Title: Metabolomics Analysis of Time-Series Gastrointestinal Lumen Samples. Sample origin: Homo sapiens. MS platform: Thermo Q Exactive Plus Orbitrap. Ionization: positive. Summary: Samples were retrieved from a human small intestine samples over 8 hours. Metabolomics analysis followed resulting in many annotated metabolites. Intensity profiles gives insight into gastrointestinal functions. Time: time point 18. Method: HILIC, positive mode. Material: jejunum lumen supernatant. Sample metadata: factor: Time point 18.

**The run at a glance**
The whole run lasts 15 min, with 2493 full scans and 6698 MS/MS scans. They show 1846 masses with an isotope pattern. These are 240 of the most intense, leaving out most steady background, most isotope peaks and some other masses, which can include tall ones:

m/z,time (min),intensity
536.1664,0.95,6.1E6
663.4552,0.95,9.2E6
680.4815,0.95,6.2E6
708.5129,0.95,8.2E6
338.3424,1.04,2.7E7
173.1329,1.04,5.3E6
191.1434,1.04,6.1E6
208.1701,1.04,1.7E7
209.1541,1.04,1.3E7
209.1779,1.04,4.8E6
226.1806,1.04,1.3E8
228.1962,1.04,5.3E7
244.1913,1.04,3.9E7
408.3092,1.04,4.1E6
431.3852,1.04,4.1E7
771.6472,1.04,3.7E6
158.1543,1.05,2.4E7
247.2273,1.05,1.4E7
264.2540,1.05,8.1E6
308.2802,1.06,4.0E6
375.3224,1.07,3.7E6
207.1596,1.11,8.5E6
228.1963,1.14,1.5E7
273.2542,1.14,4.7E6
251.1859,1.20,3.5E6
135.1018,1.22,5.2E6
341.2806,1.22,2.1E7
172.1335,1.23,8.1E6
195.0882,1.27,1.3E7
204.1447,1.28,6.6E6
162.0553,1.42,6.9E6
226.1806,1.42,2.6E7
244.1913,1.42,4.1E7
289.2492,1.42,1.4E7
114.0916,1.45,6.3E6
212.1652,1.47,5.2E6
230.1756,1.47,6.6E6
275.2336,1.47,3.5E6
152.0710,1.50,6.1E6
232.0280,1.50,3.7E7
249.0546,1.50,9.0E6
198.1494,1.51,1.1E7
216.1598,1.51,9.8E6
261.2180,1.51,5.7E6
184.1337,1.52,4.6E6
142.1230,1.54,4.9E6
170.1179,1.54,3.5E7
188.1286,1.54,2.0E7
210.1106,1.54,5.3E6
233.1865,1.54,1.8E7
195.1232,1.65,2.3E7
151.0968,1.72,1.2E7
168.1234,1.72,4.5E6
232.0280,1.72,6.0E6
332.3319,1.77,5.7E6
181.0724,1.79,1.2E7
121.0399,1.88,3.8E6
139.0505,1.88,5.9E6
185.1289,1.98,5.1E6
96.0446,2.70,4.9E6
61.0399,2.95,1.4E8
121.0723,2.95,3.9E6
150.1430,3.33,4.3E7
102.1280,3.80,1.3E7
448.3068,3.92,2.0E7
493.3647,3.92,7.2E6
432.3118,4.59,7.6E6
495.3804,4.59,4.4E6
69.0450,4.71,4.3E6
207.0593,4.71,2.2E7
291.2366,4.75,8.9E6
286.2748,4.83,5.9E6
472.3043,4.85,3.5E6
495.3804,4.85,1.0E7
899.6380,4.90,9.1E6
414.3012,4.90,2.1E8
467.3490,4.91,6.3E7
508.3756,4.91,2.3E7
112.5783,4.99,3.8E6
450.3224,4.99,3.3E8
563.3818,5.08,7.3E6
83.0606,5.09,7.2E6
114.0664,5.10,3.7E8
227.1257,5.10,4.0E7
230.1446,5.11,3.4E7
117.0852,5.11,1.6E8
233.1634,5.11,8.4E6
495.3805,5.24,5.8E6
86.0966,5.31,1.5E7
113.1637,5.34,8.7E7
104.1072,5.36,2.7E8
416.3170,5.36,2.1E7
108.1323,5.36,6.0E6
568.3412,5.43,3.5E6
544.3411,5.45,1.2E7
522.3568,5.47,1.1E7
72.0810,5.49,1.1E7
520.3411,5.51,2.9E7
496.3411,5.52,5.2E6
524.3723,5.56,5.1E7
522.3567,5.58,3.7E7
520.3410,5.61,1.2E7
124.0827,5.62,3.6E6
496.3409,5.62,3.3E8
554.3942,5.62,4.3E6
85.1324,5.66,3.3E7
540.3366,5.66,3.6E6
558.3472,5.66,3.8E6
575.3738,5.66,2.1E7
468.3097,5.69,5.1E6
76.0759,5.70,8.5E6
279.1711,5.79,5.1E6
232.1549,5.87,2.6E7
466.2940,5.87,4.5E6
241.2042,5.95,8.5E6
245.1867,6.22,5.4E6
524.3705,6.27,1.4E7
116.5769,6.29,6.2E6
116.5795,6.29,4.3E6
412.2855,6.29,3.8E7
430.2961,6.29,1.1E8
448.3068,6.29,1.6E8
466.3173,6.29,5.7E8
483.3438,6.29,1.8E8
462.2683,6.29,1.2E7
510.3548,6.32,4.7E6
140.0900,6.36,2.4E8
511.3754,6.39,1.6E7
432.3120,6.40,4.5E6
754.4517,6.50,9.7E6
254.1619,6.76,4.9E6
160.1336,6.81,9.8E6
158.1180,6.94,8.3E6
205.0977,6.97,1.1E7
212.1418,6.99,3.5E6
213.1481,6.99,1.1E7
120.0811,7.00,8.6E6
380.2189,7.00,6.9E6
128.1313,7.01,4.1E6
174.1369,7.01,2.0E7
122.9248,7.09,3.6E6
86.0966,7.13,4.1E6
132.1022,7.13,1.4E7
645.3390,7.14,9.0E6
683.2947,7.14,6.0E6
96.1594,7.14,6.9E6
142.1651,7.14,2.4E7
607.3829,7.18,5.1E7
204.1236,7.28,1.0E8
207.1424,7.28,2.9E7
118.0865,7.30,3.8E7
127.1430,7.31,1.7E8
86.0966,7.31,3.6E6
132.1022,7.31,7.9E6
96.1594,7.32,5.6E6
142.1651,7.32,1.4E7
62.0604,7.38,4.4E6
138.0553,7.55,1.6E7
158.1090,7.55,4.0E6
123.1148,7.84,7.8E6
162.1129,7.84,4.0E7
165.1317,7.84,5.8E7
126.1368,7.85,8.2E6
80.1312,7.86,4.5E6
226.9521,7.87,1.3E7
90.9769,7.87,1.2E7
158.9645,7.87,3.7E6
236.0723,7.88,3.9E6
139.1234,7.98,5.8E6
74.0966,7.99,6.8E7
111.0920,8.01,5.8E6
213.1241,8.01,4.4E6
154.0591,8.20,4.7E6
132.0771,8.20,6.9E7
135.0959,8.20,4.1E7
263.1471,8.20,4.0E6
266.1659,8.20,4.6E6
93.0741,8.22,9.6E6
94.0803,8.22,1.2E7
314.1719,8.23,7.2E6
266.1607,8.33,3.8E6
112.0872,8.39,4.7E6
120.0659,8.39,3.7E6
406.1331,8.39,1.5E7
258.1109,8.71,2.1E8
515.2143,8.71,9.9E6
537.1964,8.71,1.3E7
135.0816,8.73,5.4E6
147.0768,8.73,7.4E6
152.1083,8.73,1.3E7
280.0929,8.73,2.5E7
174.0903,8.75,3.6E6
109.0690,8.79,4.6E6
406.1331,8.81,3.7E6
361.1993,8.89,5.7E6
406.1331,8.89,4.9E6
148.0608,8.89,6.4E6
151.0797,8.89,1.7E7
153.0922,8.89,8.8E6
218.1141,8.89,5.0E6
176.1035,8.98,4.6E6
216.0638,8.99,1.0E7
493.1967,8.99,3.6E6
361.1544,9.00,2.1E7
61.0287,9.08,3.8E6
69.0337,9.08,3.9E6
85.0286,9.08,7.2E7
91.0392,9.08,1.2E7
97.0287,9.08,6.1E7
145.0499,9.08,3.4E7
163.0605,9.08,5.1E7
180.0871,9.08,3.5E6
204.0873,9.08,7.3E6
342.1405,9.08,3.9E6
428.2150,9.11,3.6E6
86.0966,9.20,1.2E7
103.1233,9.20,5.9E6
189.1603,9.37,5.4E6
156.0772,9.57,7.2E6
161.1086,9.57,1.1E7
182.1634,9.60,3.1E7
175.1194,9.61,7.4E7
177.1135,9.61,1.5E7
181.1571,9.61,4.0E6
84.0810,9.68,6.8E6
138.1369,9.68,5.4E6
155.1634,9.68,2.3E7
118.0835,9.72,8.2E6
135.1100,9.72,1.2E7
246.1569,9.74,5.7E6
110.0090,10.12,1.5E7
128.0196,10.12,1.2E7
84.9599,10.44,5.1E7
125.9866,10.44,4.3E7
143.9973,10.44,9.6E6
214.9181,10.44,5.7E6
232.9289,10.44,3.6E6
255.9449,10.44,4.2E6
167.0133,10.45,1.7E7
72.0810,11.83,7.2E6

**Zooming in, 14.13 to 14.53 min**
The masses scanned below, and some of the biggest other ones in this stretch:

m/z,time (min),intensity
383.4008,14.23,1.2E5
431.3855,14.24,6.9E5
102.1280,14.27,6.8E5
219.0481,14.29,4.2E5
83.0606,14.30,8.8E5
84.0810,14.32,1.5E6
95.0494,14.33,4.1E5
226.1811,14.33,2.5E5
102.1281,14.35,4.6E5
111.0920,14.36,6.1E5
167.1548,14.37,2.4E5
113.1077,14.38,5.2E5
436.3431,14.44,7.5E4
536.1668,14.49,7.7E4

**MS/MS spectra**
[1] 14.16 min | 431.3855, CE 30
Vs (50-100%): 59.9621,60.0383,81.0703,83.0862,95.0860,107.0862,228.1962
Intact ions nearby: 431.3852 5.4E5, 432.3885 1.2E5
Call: Best ion formula, uncertain: C24H51N2O4+. This scan alone may not settle the call.

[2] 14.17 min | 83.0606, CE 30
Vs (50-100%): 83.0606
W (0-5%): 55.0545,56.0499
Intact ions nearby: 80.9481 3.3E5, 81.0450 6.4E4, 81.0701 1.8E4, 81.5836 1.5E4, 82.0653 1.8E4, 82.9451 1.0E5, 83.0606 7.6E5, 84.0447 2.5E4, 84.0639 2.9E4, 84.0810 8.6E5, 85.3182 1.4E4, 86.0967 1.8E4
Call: Precursor loses HCN to 56.0499. C4H7N2+; most likely C4H6N2 as [M+H]+. No structure assigned. This scan alone may not settle the call.
Possible structures for C4H6N2 [M+H]+ (probability): Fomepizole, Cc1cn[nH]c1 0.31 | 4-methylimidazole, Cc1cnc[nH]1 0.05 | N-methylpyrazole, Cn1cccn1 0.03 | 5-methyl-1H-pyrazole, Cc1ccn[nH]1 0.03 | 1-Methylimidazole, Cn1ccnc1 0.03 | something else 0.55

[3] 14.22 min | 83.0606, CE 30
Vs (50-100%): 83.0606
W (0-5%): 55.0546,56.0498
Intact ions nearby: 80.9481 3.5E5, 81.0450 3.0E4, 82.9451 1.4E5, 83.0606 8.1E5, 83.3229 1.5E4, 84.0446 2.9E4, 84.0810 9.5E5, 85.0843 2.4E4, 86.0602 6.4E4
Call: Precursor loses HCN to 56.0498. C4H7N2+; most likely C4H6N2 as [M+H]+. No structure assigned. This scan alone may not settle the call.
Possible structures for C4H6N2 [M+H]+ (probability): Fomepizole, Cc1cn[nH]c1 0.31 | 4-methylimidazole, Cc1cnc[nH]1 0.05 | N-methylpyrazole, Cn1cccn1 0.03 | 5-methyl-1H-pyrazole, Cc1ccn[nH]1 0.03 | 1-Methylimidazole, Cn1ccnc1 0.03 | something else 0.55

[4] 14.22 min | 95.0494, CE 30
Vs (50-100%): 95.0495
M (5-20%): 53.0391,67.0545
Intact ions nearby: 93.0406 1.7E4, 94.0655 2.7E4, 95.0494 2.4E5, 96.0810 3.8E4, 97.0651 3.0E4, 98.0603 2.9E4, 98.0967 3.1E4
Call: Precursor loses CO to 67.0545, C2H2O to 53.0391. Assigned ions: 67.0545 C5H7+, 53.0391 C4H5+. C6H7O+; most likely C6H6O as [M+H]+. No structure assigned.
Possible structures for C6H6O [M+H]+ (probability): Phenol, Oc1ccccc1 0.41 | bicyclo[2.2.0]hex-5-en-2-one, O=C1CC2C=CC12 0.04 | something else 0.55

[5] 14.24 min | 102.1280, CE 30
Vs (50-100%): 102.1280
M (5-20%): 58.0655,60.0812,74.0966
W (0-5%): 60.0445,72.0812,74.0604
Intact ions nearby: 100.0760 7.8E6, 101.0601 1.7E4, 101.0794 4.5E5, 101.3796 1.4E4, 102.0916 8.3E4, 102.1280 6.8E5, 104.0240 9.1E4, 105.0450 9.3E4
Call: Precursor loses C2H4 to 74.0966, C3H6 to 60.0812. Composition C6H16N+; not identified further. This scan alone may not settle the call.

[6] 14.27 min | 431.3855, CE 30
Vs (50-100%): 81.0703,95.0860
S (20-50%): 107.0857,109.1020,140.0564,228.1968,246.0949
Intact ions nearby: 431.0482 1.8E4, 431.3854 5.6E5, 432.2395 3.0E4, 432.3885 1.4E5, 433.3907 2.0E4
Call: Formula candidates: C24H51N2O4+, score 0.71. Under C24H51N2O4+: assigned product ions: 95.0860 C7H11+, 81.0703 C6H9+.

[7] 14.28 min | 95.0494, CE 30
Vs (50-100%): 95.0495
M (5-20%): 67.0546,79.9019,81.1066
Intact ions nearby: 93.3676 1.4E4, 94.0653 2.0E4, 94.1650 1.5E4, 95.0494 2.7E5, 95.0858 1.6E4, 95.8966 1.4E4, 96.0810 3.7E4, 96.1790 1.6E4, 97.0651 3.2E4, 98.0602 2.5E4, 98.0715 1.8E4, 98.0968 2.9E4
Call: Precursor loses CO to 67.0546. Best ion formula, uncertain: C6H7O+.

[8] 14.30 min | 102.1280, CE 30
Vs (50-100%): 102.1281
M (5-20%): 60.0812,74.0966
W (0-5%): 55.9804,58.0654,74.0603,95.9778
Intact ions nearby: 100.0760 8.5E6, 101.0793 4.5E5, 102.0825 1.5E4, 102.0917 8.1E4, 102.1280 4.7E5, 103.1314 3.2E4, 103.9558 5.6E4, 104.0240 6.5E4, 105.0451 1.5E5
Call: Assigned ions: 74.0966 C4H12N+, 60.0812 C3H10N+. Composition C6H16N+; not identified further.

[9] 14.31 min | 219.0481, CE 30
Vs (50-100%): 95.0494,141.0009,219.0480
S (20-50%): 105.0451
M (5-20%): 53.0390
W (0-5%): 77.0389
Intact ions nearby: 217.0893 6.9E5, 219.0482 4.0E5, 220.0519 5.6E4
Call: Fragments: 141.0009 C6H5O2S+, 95.0494 C6H7O+, 53.0390 C4H5+. Composition C12H11O2S+; not identified further. Likely class: Benzene and substituted derivatives.

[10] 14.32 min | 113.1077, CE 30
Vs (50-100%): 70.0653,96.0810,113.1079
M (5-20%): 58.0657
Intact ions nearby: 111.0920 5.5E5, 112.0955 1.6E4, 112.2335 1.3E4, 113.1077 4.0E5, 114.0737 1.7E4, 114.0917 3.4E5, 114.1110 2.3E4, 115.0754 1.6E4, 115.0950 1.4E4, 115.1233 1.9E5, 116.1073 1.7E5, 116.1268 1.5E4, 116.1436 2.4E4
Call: Assigned product ions: 96.0810 C6H10N+, 70.0653 C4H8N+. C6H13N2+; most likely C6H12N2 as [M+H]+. No structure assigned.

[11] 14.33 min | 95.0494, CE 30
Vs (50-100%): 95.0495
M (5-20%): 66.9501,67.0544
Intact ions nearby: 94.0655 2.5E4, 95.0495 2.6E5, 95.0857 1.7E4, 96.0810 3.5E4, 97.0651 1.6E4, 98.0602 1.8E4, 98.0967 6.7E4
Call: Precursor loses CO to 67.0544. Composition C6H7O+; not identified further. This scan alone may not settle the call.
Possible structures for C6H6O [M+H]+ (probability): bicyclo[3.1.0]hex-1(5)-en-6-one, O=c1c2c1CCC2 0.24 | 3-methylpenta-1,2,4-trien-1-one, C=CC(C)=C=C=O 0.07 | something else 0.69

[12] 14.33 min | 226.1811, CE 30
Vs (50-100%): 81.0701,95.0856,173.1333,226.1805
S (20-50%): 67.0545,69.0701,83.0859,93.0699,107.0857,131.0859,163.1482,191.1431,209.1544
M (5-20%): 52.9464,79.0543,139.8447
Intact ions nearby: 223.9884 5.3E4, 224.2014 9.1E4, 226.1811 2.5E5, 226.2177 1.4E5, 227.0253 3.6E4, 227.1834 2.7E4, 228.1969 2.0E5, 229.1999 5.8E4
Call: Peaks explained: 209.1544 C13H21O2+, 173.1333 C13H17+, 107.0857 C8H11+, 95.0856 C7H11+, 83.0859 C6H11+, 81.0701 C6H9+. Composition C13H24NO2+; not identified further.

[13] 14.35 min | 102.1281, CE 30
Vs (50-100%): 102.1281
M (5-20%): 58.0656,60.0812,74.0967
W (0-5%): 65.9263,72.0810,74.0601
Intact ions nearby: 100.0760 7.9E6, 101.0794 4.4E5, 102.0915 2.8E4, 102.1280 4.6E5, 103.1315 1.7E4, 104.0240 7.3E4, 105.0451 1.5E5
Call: Composition C6H16N+; not identified further. Likely class: Organonitrogen compounds.

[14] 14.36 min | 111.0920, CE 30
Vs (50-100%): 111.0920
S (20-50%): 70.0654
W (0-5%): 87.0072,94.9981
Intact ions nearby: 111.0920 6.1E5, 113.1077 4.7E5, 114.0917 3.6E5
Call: Composition C6H11N2+; not identified further.

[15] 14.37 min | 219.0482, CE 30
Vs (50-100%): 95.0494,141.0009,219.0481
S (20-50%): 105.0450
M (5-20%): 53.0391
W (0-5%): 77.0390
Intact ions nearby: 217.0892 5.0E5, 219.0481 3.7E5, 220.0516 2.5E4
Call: Fragments: 141.0009 C6H5O2S+, 95.0494 C6H7O+. Composition C12H11O2S+; not identified further.

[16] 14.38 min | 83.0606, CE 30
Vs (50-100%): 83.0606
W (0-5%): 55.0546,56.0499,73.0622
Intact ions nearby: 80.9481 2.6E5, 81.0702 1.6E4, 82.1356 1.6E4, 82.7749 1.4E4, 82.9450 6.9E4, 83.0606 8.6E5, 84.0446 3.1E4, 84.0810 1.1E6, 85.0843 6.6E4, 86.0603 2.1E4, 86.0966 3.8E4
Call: Precursor loses HCN to 56.0499. C4H7N2+; most likely C4H6N2 as [M+H]+. No structure assigned.
Possible structures for C4H6N2 [M+H]+ (probability): Fomepizole, Cc1cn[nH]c1 0.31 | 1-Methylimidazole, Cn1ccnc1 0.04 | 4-methylimidazole, Cc1cnc[nH]1 0.04 | something else 0.61

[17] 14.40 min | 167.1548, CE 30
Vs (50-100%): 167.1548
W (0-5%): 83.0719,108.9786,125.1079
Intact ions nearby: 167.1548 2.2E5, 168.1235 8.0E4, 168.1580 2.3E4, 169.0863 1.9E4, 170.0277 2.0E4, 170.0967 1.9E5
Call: Composition C10H19N2+; not identified further.

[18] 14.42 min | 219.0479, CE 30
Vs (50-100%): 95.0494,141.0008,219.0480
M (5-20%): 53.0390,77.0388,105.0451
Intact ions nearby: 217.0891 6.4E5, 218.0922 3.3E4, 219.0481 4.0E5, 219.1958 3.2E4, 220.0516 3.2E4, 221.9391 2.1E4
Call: Assigned ions: 141.0008 C6H5O2S+, 95.0494 C6H7O+, 53.0390 C4H5+. Composition C12H11O2S+; not identified further. Likely class: Benzene and substituted derivatives.

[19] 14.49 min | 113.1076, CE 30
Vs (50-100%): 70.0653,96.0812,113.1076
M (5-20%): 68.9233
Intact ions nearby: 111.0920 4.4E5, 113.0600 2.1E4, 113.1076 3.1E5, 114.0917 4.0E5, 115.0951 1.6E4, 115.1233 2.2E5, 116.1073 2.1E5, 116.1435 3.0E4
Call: Precursor loses NH3 to 96.0812. Assigned product ions: 96.0812 C6H10N+, 70.0653 C4H8N+. C6H13N2+; most likely C6H12N2 as [M+H]+. No structure assigned.

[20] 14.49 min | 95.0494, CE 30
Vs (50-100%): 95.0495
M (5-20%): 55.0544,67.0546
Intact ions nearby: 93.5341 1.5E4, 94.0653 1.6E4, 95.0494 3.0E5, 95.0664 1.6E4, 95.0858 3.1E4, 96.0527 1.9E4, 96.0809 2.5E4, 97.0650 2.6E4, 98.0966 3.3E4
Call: Precursor loses CO to 67.0546. Composition C6H7O+; not identified further. This scan alone may not settle the call.
Possible structures for C6H6O [M+H]+ (probability): 2-methyltricyclo[1.1.0.02,4]butane-1-carbaldehyde, CC12C3C1C32C=O 0.20 | 3-methylpenta-1,2,4-trien-1-one, C=CC(C)=C=C=O 0.06 | 1-(cyclopropen-1-yloxy)cyclopropene, C1=C(OC2=CC2)C1 0.04 | something else 0.70

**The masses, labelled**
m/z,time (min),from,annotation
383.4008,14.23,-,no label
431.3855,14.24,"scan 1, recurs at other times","tentatively C24H51N2O4+ (perhaps background, or a peak's tail)"
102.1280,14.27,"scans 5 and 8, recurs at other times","probably C6H16N+ (perhaps background, or a peak's tail)"
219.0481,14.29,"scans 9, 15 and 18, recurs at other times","C12H11O2S+ (perhaps background, or a peak's tail)"
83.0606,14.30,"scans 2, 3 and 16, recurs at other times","probably C4H6N2 [M+H]+ (perhaps background, or a peak's tail)"
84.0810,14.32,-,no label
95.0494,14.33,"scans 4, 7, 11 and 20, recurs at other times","probably C6H6O [M+H]+ (perhaps background, or a peak's tail)"
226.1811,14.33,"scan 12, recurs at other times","C13H24NO2+ (perhaps background, or a peak's tail)"
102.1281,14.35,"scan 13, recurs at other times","C6H16N+ (perhaps background, or a peak's tail)"
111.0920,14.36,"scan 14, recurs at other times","C6H11N2+ (perhaps background, or a peak's tail)"
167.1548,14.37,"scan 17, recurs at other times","C10H19N2+ (perhaps background, or a peak's tail)"
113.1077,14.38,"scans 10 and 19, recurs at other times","probably C6H12N2 [M+H]+ (perhaps background, or a peak's tail)"
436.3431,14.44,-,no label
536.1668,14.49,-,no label